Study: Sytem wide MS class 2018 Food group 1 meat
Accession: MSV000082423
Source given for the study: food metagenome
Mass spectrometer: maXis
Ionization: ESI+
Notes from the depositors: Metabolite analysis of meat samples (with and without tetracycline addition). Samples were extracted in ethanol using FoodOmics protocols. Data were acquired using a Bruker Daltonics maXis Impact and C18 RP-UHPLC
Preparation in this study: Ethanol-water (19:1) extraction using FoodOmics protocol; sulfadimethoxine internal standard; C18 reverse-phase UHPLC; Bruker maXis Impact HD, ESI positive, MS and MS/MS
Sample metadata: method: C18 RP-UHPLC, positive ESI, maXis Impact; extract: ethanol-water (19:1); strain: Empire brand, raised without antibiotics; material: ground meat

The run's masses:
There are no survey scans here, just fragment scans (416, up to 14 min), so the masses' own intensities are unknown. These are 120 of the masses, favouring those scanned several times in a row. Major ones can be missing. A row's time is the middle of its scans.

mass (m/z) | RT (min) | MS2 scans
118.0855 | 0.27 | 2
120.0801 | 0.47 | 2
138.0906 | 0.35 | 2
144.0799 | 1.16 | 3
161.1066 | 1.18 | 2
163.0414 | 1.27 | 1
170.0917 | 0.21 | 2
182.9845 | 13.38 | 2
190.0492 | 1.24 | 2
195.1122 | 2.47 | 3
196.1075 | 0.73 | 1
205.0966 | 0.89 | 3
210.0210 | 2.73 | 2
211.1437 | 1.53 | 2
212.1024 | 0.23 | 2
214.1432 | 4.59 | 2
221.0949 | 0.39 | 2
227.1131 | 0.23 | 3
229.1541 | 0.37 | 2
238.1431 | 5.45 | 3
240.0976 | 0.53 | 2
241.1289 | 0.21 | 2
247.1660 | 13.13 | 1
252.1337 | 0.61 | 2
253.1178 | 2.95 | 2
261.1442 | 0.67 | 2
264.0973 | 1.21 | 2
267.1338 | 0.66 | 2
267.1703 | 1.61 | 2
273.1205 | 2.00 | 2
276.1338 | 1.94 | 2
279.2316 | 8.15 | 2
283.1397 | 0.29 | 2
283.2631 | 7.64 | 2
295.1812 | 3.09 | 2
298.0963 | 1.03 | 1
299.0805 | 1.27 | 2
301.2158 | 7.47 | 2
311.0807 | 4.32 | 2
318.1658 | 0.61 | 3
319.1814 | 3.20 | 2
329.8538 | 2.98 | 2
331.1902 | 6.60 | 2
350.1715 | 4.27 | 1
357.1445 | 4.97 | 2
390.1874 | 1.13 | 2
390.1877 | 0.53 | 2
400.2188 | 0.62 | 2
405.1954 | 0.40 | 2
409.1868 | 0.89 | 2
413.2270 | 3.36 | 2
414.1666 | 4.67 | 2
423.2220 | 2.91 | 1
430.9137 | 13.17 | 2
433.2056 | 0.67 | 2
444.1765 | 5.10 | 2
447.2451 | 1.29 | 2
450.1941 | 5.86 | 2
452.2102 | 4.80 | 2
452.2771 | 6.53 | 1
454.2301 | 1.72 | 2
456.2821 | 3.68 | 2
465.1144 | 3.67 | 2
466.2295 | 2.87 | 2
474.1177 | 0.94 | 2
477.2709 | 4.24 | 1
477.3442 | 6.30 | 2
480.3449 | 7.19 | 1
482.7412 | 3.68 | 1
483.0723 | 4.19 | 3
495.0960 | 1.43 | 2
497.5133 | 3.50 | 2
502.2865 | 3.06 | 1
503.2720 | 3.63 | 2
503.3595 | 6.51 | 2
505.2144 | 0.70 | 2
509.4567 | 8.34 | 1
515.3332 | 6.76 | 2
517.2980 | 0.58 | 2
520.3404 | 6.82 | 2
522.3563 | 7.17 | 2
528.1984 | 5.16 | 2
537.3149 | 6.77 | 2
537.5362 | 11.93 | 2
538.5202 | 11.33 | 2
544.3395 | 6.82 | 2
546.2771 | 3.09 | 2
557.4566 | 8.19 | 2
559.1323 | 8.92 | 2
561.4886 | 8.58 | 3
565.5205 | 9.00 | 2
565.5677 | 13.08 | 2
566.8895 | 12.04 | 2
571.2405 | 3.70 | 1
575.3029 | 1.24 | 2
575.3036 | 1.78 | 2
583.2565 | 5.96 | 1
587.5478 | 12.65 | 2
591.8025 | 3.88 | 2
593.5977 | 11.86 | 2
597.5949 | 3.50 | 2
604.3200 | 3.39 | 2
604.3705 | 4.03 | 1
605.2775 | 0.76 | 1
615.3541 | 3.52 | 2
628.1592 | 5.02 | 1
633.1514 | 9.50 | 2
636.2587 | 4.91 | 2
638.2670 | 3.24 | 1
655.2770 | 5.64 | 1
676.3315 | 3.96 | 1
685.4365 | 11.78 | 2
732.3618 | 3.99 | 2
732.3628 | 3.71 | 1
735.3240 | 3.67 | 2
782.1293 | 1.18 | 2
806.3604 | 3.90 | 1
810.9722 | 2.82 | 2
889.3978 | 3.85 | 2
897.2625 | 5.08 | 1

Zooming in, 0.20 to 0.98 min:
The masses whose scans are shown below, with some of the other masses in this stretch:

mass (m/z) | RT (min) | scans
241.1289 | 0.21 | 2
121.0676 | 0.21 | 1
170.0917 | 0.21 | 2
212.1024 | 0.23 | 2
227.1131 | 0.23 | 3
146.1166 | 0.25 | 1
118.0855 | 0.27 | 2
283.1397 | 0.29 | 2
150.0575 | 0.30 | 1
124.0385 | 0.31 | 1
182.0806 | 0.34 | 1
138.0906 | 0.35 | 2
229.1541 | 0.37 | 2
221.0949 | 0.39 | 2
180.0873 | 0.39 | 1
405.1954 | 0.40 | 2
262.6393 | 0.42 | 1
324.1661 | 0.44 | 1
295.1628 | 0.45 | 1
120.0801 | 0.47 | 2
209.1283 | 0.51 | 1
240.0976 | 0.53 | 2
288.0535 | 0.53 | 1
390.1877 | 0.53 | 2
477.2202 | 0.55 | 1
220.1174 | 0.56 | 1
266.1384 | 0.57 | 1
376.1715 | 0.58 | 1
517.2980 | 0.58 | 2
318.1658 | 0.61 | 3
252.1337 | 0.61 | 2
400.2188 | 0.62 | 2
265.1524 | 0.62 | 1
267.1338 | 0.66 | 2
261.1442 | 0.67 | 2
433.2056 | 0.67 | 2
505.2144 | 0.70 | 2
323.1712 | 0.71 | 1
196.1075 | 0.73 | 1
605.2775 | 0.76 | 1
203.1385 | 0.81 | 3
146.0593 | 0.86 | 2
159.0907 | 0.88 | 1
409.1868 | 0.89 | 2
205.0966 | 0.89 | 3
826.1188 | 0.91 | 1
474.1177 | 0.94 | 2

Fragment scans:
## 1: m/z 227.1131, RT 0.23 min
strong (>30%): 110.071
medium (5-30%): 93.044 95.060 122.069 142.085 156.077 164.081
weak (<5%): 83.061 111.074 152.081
Level 2: Carnosine | C9H14N4O3 | [M+H]+ | NCCC(O)=NC(Cc1cnc[nH]1)C(=O)O.
Peak formulas, by exact mass: m/z 83.061 C4H7N2+ from *Cc1cnc[nH]1 | m/z 93.044 C5H5N2+ | m/z 95.060 C5H7N2+ | m/z 110.071 C5H8N3+ histidine immonium | m/z 122.069 C6H8N3+ | m/z 152.081 C7H10N3O+ | m/z 156.077 C6H10N3O2+ | m/z 164.081 C8H10N3O+

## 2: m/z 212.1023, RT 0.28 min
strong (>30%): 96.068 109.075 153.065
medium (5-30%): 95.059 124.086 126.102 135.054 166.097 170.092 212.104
[M+H]+ of C9H13N3O3, probably N-Acetyl-3-methylhistidine, CC(=O)NC(Cc1cncn1C)C(=O)O. Likely class: Carboxylic acids and derivatives.
Peak formulas, by exact mass: m/z 95.059 C5H7N2+ from *Cc1cncn1C | m/z 109.075 C6H9N2+ | m/z 124.086 C6H10N3+ | m/z 126.102 C6H12N3+ | m/z 135.054 C7H7N2O+ | m/z 153.065 C7H9N2O2+ from *C(Cc1cncn1C)C(=O)O | m/z 166.097 C8H12N3O+ | m/z 170.092 C7H12N3O2+ | m/z 212.104 C9H14N3O3+ precursor
Chance of each structure for C9H13N3O3 [M+H]+: N-Acetyl-3-methylhistidine, CC(=O)NC(Cc1cncn1C)C(=O)O: 78% | N-Acetyl-1-methyl-histidine, CC(=O)NC(Cc1cn(C)cn1)C(=O)O: 3% | something else: 19%

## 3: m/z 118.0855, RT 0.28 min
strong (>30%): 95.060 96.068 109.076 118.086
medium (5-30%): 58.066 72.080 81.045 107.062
Neutral losses: CH2O2 to 72.080. Fragments with one fitting formula: 72.080 C4H10N+, 58.066 C3H8N+. No formula scored well. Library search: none.

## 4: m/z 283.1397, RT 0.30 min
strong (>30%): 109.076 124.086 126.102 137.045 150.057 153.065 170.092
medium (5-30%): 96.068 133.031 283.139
Ion C12H19N4O4+, likely [M+H]+ of C12H18N4O4; structure open.
Peak formulas, by exact mass: m/z 109.076 C6H9N2+ | m/z 124.086 C6H10N3+ | m/z 126.102 C6H12N3+ | m/z 137.045 C5H5N4O+ | m/z 153.065 C7H9N2O2+ | m/z 170.092 C7H12N3O2+ | m/z 283.139 C12H19N4O4+ precursor
Chance of each structure for C12H18N4O4 [M+H]+: CC(=O)NCCC(=O)NC(Cc1cncn1C)C(=O)O (in silico): 23% | something else: 77%

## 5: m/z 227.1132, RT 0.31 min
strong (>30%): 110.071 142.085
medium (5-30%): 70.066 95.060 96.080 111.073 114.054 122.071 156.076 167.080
[M+H]+ of C9H14N4O3, probably Carnosine, NCCC(=O)NC(Cc1cnc[nH]1)C(=O)O.
Peak formulas, by exact mass: m/z 70.066 C4H8N+ | m/z 95.060 C5H7N2+ | m/z 96.080 C6H10N+ | m/z 110.071 C5H8N3+ histidine immonium | m/z 114.054 C5H8NO2+ | m/z 122.071 C6H8N3+ | m/z 142.085 C7H12NO2+ | m/z 156.076 C6H10N3O2+ from *NC(Cc1cnc[nH]1)C(=O)O | m/z 167.080 C8H11N2O2+
Chance of each structure for C9H14N4O3 [M+H]+: Carnosine, NCCC(=O)NC(Cc1cnc[nH]1)C(=O)O: 81% | something else: 19%

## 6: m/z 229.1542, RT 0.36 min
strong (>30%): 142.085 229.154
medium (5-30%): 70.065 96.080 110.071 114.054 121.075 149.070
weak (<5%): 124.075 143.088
Tentatively Tmap, CC(C(=O)N1CCCC1C(=O)[O-])[N+](C)(C)C (C11H21N2O3, [M]+).
Peak formulas, by exact mass: m/z 70.065 C4H8N+ | m/z 96.080 C6H10N+ | m/z 114.054 C5H8NO2+ | m/z 121.075 C7H9N2+ | m/z 124.075 C7H10NO+ | m/z 142.085 C7H12NO2+ | m/z 149.070 C8H9N2O+ | m/z 229.154 C11H21N2O3+ precursor
Chance of each structure: Tmap, CC(C(=O)N1CCCC1C(=O)[O-])[N+](C)(C)C as [M]+: 66% | C[N+](C)(C)CCC(=O)N1CCCC1C(=O)O as [M]+ (in silico): 3% | something else: 31%

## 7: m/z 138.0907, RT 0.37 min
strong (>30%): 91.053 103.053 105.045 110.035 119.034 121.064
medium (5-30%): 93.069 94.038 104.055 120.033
Composition C8H12NO+; not identified further.
Peak formulas, by exact mass: m/z 91.053 C7H7+ | m/z 93.069 C7H9+ | m/z 103.053 C8H7+ | m/z 121.064 C8H9O+

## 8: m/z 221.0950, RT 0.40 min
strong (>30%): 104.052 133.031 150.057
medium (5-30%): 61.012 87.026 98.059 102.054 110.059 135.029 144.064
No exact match. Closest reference: Met-C4:0, CCCC(=O)NC(CCSC)C(=O)O ([M+H]+ 220.1002), shifted by +0.9952 (+N -CH). Ion C8H17N2O3S+, neutral C8H16N2O3S. The link is tentative.
Peak formulas, by exact mass: m/z 87.026 C4H7S+ | m/z 102.054 C4H8NO2+ | m/z 104.052 C4H10NS+ | m/z 133.031 C5H9O2S+ | m/z 150.057 C5H12NO2S+

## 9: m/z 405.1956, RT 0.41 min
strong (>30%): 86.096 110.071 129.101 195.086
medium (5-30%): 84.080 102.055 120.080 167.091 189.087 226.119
Ion formula probably C16H29N4O8+. This spectrum alone may not be enough to confirm it.
Peak formulas, by exact mass: m/z 84.080 C5H10N+ | m/z 86.096 C5H12N+ | m/z 102.055 C4H8NO2+ | m/z 110.071 C5H8N3+ | m/z 120.080 C8H10N+ | m/z 129.101 C6H13N2O+ | m/z 189.087 C7H13N2O4+

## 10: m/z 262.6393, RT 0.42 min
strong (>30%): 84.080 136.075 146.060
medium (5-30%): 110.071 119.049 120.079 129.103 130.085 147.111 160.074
No formula scored well. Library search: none.

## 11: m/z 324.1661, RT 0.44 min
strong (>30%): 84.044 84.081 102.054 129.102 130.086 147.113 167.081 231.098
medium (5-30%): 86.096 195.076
Fragments with one fitting formula: 102.054 C4H8NO2+, 86.096 C5H12N+, 84.081 C5H10N+. Possible markers: 86.096 (leucine or isoleucine immonium), 84.081 (lysine or pipecolate immonium). No formula scored well. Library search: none.

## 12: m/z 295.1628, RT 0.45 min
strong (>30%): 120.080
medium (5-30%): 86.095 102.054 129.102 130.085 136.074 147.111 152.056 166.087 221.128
Ion C15H23N2O4+, likely [M+H]+ of C15H22N2O4; structure open.
Peak formulas, by exact mass: m/z 86.095 C5H12N+ | m/z 102.054 C4H8NO2+ | m/z 120.080 C8H10N+ | m/z 129.102 C6H13N2O+ | m/z 130.085 C6H12NO2+ | m/z 136.074 C8H10NO+ | m/z 147.111 C6H15N2O2+ | m/z 166.087 C9H12NO2+ | m/z 221.128 C12H17N2O2+
Chance of each structure for C15H22N2O4 [M+H]+: 2-(6-aminohexanoylamino)-3-(4-hydroxyphenyl)propanoic acid, NCCCCCC(=O)NC(Cc1ccc(O)cc1)C(=O)O: 14% | H-Leu-Tyr-OH, CC(C)CC(N)C(=O)NC(Cc1ccc(O)cc1)C(=O)O: 13% | Ile-Tyr, CCC(C)C(N)C(=O)NC(Cc1ccc(O)cc1)C(=O)O: 4% | something else: 69%

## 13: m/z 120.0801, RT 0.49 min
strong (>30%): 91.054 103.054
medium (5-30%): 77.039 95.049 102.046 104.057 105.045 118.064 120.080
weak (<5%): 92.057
Composition C8H10N+; not identified further.
Peak formulas, by exact mass: m/z 77.039 C6H5+ | m/z 91.054 C7H7+ | m/z 103.054 C8H7+ | m/z 120.080 C8H10N+ precursor

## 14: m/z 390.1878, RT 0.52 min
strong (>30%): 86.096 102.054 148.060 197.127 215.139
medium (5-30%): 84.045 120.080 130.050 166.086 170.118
Tentatively Glu-Leu-Glu, CC(C)CC(NC(=O)C(N)CCC(=O)O)C(=O)NC(CCC(=O)O)C(=O)O or a related isomer (C16H27N3O8, [M+H]+).
Peak formulas, by exact mass: m/z 84.045 C4H6NO+ | m/z 86.096 C5H12N+ | m/z 102.054 C4H8NO2+ | m/z 120.080 C8H10N+ | m/z 130.050 C5H8NO3+ | m/z 148.060 C5H10NO4+ | m/z 166.086 C9H12NO2+ | m/z 170.118 C9H16NO2+ | m/z 197.127 C10H17N2O2+ | m/z 215.139 C10H19N2O3+

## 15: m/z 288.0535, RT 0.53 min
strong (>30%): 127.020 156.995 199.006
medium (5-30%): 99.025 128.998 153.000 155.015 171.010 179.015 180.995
Ion formula probably C11H14NO6S+.
Peak formulas, by exact mass: m/z 99.025 C5H7S+ | m/z 127.020 C6H7OS+ | m/z 128.998 C5H5O2S+ | m/z 153.000 C7H5O2S+ | m/z 155.015 C7H7O2S+ | m/z 156.995 C6H5O3S+ | m/z 171.010 C7H7O3S+ | m/z 179.015 C9H7O2S+ | m/z 180.995 C8H5O3S+ | m/z 199.006 C8H7O4S+

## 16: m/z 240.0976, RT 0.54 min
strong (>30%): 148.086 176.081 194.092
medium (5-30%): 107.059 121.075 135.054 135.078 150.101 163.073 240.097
Ion C10H14N3O4+, likely [M+H]+ of C10H13N3O4; structure open. Likely class: Carboxylic acids and derivatives.
Peak formulas, by exact mass: m/z 107.059 C6H7N2+ | m/z 121.075 C7H9N2+ | m/z 135.054 C7H7N2O+ | m/z 148.086 C8H10N3+ | m/z 150.101 C8H12N3+ | m/z 176.081 C9H10N3O+ | m/z 194.092 C9H12N3O2+ | m/z 240.097 C10H14N3O4+ precursor

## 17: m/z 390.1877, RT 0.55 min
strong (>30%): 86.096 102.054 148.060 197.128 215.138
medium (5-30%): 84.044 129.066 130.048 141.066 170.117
Tentatively Glu-Leu-Glu, CC(C)CC(NC(=O)C(N)CCC(=O)O)C(=O)NC(CCC(=O)O)C(=O)O or a related isomer (C16H27N3O8, [M+H]+).
Peak formulas, by exact mass: m/z 84.044 C4H6NO+ | m/z 86.096 C5H12N+ | m/z 102.054 C4H8NO2+ | m/z 129.066 C5H9N2O2+ | m/z 130.048 C5H8NO3+ | m/z 141.066 C6H9N2O2+ | m/z 148.060 C5H10NO4+ | m/z 170.117 C9H16NO2+ | m/z 197.128 C10H17N2O2+ | m/z 215.138 C10H19N2O3+

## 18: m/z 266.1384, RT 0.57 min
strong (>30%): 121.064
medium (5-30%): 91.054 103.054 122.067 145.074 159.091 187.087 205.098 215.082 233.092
Ion formula probably C14H20NO4+.
Peak formulas, by exact mass: m/z 91.054 C7H7+ | m/z 103.054 C8H7+ | m/z 121.064 C8H9O+

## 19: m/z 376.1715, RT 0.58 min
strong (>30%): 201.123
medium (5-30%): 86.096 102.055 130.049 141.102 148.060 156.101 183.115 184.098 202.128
Ion C15H26N3O8+, likely [M+H]+ of C15H25N3O8; structure open.
Peak formulas, by exact mass: m/z 86.096 C5H12N+ | m/z 102.055 C4H8NO2+ | m/z 130.049 C5H8NO3+ | m/z 141.102 C7H13N2O+ | m/z 148.060 C5H10NO4+ | m/z 156.101 C8H14NO2+ | m/z 183.115 C14H15+ | m/z 201.123 C9H17N2O3+
Chance of each structure for C15H25N3O8 [M+H]+: Asp-Ile-Glu, CCC(C)C(NC(=O)C(N)CC(=O)O)C(=O)NC(CCC(=O)O)C(=O)O: 15% | Asp-Leu-Glu, CC(C)CC(NC(=O)C(N)CC(=O)O)C(=O)NC(CCC(=O)O)C(=O)O: 4% | something else: 81%

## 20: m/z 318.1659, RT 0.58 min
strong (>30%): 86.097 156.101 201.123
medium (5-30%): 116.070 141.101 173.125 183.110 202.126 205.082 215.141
Ion C13H24N3O6+, likely [M+H]+ of C13H23N3O6; structure open.
Peak formulas, by exact mass: m/z 86.097 C5H12N+ | m/z 116.070 C5H10NO2+ | m/z 141.101 C7H13N2O+ | m/z 156.101 C8H14NO2+ | m/z 183.110 C9H15N2O2+ | m/z 201.123 C9H17N2O3+ | m/z 205.082 C7H13N2O5+
Chance of each structure for C13H23N3O6 [M+H]+: Asp-Leu-Ala, CC(C)CC(NC(=O)C(N)CC(=O)O)C(=O)NC(C)C(=O)O: 8% | Asp-Ile-Ala, CCC(C)C(NC(=O)C(N)CC(=O)O)C(=O)NC(C)C(=O)O: 7% | something else: 85%

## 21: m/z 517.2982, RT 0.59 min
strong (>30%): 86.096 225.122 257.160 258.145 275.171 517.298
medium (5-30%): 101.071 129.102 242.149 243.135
Ion C22H41N6O8+, likely [M+H]+ of C22H40N6O8; structure open.
Peak formulas, by exact mass: m/z 86.096 C5H12N+ | m/z 101.071 C4H9N2O+ | m/z 129.102 C6H13N2O+ | m/z 225.122 C11H17N2O3+ | m/z 242.149 C11H20N3O3+ | m/z 257.160 C11H21N4O3+ | m/z 517.298 C22H41N6O8+ precursor

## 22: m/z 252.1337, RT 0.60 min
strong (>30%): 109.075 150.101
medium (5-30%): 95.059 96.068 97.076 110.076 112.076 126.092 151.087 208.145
Neutral losses: CO2 to 208.145. Fragments with one fitting formula: 126.092 C7H12NO+. Formula candidates: C12H18N3O3+ 0.46. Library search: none.

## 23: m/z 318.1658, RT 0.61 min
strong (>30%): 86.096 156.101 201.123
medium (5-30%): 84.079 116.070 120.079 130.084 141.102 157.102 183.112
Ion C13H24N3O6+, likely [M+H]+ of C13H23N3O6; structure open.
Peak formulas, by exact mass: m/z 84.079 C5H10N+ | m/z 86.096 C5H12N+ | m/z 116.070 C5H10NO2+ | m/z 120.079 C8H10N+ | m/z 130.084 C6H12NO2+ | m/z 141.102 C7H13N2O+ | m/z 156.101 C8H14NO2+ | m/z 183.112 C9H15N2O2+ | m/z 201.123 C9H17N2O3+
Chance of each structure for C13H23N3O6 [M+H]+: Asp-Leu-Ala, CC(C)CC(NC(=O)C(N)CC(=O)O)C(=O)NC(C)C(=O)O: 8% | Asp-Ile-Ala, CCC(C)C(NC(=O)C(N)CC(=O)O)C(=O)NC(C)C(=O)O: 7% | something else: 85%

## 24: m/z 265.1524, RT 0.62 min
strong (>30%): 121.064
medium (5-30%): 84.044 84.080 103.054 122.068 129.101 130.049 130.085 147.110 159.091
Fragments with one fitting formula: 147.110 C6H15N2O2+, 103.054 C8H7+, 84.080 C5H10N+. Formula candidates: C14H21N2O3+ 0.14. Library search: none.

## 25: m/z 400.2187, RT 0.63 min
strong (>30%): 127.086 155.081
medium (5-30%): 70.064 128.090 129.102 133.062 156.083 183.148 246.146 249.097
Ion C17H30N5O6+, likely [M+H]+ of C17H29N5O6; structure open.
Peak formulas, by exact mass: m/z 70.064 C4H8N+ | m/z 127.086 C6H11N2O+ | m/z 129.102 C6H13N2O+ | m/z 155.081 C7H11N2O2+ | m/z 183.148 C10H19N2O+
Chance of each structure for C17H29N5O6 [M+H]+: CC(C)CC(NC(=O)C1CCCN1C(=O)CN)C(=O)NC(CC(N)=O)C(=O)O (in silico): 7% | CCC(C)C(NC(=O)C1CCCN1C(=O)CN)C(=O)NC(CC(N)=O)C(=O)O (in silico): 3% | something else: 90%

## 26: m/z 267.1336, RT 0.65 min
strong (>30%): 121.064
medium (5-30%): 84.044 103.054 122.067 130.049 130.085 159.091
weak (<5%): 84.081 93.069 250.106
Ion C13H19N2O4+, likely [M+H]+ of C13H18N2O4; structure open.
Peak formulas, by exact mass: m/z 84.044 C4H6NO+ | m/z 103.054 C8H7+ | m/z 121.064 C8H9O+ | m/z 130.049 C5H8NO3+ | m/z 130.085 C6H12NO2+ | m/z 159.091 C10H11N2+
Chance of each structure for C13H18N2O4 [M+H]+: gamma-glutamyltyramine, NC(CCC(=O)NCCc1ccc(O)cc1)C(=O)O: 9% | NC(=O)CCC(NCCc1ccc(O)cc1)C(=O)O: 9% | something else: 82%

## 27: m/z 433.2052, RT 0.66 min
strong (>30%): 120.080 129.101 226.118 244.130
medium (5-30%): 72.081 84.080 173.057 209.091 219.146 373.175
Fragments with one fitting formula: 84.080 C5H10N+, 72.081 C4H10N+. No formula scored well. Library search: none.

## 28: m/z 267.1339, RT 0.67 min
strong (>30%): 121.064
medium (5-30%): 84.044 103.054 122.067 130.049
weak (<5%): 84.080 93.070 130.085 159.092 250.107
Ion C13H19N2O4+, likely [M+H]+ of C13H18N2O4; structure open. Likely class: Carboxylic acids and derivatives.
Peak formulas, by exact mass: m/z 84.044 C4H6NO+ | m/z 103.054 C8H7+ | m/z 121.064 C8H9O+ | m/z 130.049 C5H8NO3+ | m/z 250.107 C13H16NO4+
Chance of each structure for C13H18N2O4 [M+H]+: gamma-glutamyltyramine, NC(CCC(=O)NCCc1ccc(O)cc1)C(=O)O: 9% | NC(=O)CCC(NCCc1ccc(O)cc1)C(=O)O: 9% | something else: 82%

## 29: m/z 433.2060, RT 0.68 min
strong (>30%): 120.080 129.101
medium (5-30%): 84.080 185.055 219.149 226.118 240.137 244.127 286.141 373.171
Fragments with one fitting formula: 120.080 C8H10N+, 84.080 C5H10N+. Possible markers: 120.080 (phenylalanine immonium), 84.080 (lysine or pipecolate immonium). No formula scored well. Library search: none.

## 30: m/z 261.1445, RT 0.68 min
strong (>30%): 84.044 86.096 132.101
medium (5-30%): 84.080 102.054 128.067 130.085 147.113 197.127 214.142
Ion C11H21N2O5+, likely [M+H]+ of C11H20N2O5; structure open.
Peak formulas, by exact mass: m/z 84.044 C4H6NO+ | m/z 84.080 C5H10N+ | m/z 86.096 C5H12N+ | m/z 102.054 C4H8NO2+ | m/z 130.085 C6H12NO2+ | m/z 132.101 C6H14NO2+ | m/z 147.113 C6H15N2O2+ | m/z 197.127 C10H17N2O2+
Chance of each structure for C11H20N2O5 [M+H]+: Glu-Leu, CC(C)CC(NC(=O)C(N)CCC(=O)O)C(=O)O: 50% | glutamylisoleucine, CCC(C)C(NC(=O)C(N)CCC(=O)O)C(=O)O: 4% | something else: 46%

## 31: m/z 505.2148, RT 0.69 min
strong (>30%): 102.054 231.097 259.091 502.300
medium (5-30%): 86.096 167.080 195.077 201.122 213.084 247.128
Ion C20H33N4O11+, likely [M+H]+ of C20H32N4O11; structure open.
Peak formulas, by exact mass: m/z 86.096 C5H12N+ | m/z 102.054 C4H8NO2+ | m/z 167.080 C8H11N2O2+ | m/z 201.122 C9H17N2O3+ | m/z 231.097 C9H15N2O5+ | m/z 247.128 C10H19N2O5+ | m/z 259.091 C10H15N2O6+
Chance of each structure for C20H32N4O11 [M+H]+: CC(C)CC(NC(=O)C(CCC(=O)O)NC(=O)C(N)CCC(=O)O)C(=O)NC(CC(=O)O)C(=O)O (in silico): 14% | CCC(C)C(NC(=O)C(CCC(=O)O)NC(=O)C(N)CCC(=O)O)C(=O)NC(CC(=O)O)C(=O)O (in silico): 6% | something else: 80%

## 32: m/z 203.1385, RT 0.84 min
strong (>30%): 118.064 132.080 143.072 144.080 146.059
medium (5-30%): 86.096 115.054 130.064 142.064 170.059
Tentatively Ala-Leu, CC(C)CC(NC(=O)C(C)N)C(=O)O or a related isomer (C9H18N2O3, [M+H]+). Some main peaks are unassigned, so the spectrum may be mixed.

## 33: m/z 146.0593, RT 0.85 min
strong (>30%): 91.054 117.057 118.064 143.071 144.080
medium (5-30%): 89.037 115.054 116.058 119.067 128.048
Composition C9H8NO+; not identified further. May be an in-source fragment.
Peak formulas, by exact mass: m/z 89.037 C7H5+ | m/z 91.054 C7H7+ | m/z 118.064 C8H8N+ | m/z 128.048 C9H6N+

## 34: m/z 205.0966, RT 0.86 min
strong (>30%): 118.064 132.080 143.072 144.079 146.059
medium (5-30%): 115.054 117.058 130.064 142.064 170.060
Neutral formula C11H12N2O2 ([M+H]+); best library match Tryptophan, SMILES NC(Cc1c[nH]c2ccccc12)C(=O)O.
Peak formulas, by exact mass: m/z 115.054 C9H7+ | m/z 118.064 C8H8N+ from *c1c[nH]c2ccccc12 | m/z 130.064 C9H8N+ indolylmethyl (quinolinium) | m/z 132.080 C9H10N+ from *Cc1c[nH]c2ccccc12 | m/z 142.064 C10H8N+ | m/z 144.079 C10H10N+ | m/z 146.059 C9H8NO+ | m/z 170.060 C11H8NO+

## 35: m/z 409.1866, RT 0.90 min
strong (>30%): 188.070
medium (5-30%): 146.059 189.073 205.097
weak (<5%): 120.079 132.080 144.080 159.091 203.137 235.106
Elutes with scan 34, and together they fit one molecule, C11H12N2O2, as [M+H]+ there and [2M+H]+ here. So this ion is probably C22H25N4O4+.
Peak formulas, by exact mass: m/z 144.080 C10H10N+ | m/z 146.059 C9H8NO+ | m/z 159.091 C10H11N2+ | m/z 188.070 C11H10NO2+ | m/z 205.097 C11H13N2O2+

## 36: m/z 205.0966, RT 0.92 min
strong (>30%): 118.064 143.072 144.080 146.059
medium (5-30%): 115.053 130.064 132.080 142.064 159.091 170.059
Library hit: Tryptophan; C11H12N2O2; [M+H]+; NC(Cc1c[nH]c2ccccc12)C(=O)O.
Peak formulas, by exact mass: m/z 115.053 C9H7+ | m/z 118.064 C8H8N+ from *c1c[nH]c2ccccc12 | m/z 130.064 C9H8N+ indolylmethyl (quinolinium) | m/z 132.080 C9H10N+ from *Cc1c[nH]c2ccccc12 | m/z 142.064 C10H8N+ | m/z 144.080 C10H10N+ | m/z 146.059 C9H8NO+ | m/z 159.091 C10H11N2+ tryptophan immonium | m/z 170.059 C11H8NO+

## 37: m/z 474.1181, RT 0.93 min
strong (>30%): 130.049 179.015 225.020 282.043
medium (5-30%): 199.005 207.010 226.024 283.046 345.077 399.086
Neutral losses: C2H5NO2 to 399.086, C5H7NO3 to 345.077. Formula candidates: C18H24N3O10S+ 0.10. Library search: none.

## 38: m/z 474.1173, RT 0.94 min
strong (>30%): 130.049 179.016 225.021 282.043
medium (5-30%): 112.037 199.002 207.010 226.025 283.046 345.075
Neutral losses: C5H7NO3 to 345.075. Formula candidates: C18H24N3O10S+ 0.09. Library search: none.

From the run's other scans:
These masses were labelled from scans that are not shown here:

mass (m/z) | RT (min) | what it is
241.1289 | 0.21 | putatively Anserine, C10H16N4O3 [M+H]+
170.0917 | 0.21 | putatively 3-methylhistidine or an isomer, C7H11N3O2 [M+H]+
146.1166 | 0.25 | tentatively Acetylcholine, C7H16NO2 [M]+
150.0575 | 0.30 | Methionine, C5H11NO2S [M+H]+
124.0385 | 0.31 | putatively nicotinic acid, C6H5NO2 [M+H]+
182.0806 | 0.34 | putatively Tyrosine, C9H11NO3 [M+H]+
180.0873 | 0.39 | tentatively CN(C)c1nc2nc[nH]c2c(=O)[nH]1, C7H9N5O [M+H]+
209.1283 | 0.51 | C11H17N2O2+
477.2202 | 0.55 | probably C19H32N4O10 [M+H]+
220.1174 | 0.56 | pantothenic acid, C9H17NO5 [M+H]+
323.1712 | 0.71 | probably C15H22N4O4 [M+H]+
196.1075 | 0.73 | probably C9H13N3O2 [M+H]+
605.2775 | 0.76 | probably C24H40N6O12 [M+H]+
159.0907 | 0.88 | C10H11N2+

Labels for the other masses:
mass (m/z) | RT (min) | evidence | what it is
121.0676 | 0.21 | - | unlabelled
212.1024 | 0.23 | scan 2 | likely N-Acetyl-3-methylhistidine, C9H13N3O3 [M+H]+
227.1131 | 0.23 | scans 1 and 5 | putatively Carnosine, C9H14N4O3 [M+H]+
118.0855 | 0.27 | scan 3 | unlabelled
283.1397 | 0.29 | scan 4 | probably C12H18N4O4 [M+H]+
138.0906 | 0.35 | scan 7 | C8H12NO+
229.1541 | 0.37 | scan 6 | tentatively Tmap, C11H21N2O3 [M]+
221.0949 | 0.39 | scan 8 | probably C8H16N2O3S [M+H]+
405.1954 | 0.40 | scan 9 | tentatively C16H29N4O8+
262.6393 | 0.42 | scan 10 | unlabelled
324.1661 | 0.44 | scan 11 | unlabelled
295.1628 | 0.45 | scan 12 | probably C15H22N2O4 [M+H]+
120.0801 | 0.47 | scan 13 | C8H10N+
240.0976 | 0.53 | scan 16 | probably C10H13N3O4 [M+H]+
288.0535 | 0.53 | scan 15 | tentatively C11H14NO6S+
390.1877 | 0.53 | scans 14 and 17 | tentatively Glu-Leu-Glu or an isomer, C16H27N3O8 [M+H]+
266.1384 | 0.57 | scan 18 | tentatively C14H20NO4+
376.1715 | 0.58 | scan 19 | probably C15H25N3O8 [M+H]+
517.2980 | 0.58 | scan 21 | probably C22H40N6O8 [M+H]+
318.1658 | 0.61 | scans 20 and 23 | probably C13H23N3O6 [M+H]+
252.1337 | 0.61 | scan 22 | unlabelled
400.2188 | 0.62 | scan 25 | probably C17H29N5O6 [M+H]+
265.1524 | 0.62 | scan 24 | unlabelled
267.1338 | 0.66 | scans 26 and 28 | probably C13H18N2O4 [M+H]+
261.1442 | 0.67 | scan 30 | probably C11H20N2O5 [M+H]+
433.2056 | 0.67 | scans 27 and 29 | unlabelled
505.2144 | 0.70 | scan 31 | probably C20H32N4O11 [M+H]+
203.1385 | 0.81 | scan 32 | tentatively Ala-Leu or an isomer, C9H18N2O3 [M+H]+ (the spectrum may be mixed)
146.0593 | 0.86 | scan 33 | C9H8NO+
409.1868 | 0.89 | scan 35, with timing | probably [2M+H]+ of the molecule that gives 205.0966 (putatively Tryptophan)
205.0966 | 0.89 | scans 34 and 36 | putatively Tryptophan, C11H12N2O2 [M+H]+
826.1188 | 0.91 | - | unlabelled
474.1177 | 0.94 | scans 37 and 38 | unlabelled

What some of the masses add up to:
- At 0.89 min, 2 masses probably come from one molecule, putatively Tryptophan (C11H12N2O2): 205.0966 [M+H]+ and 409.1868 [2M+H]+.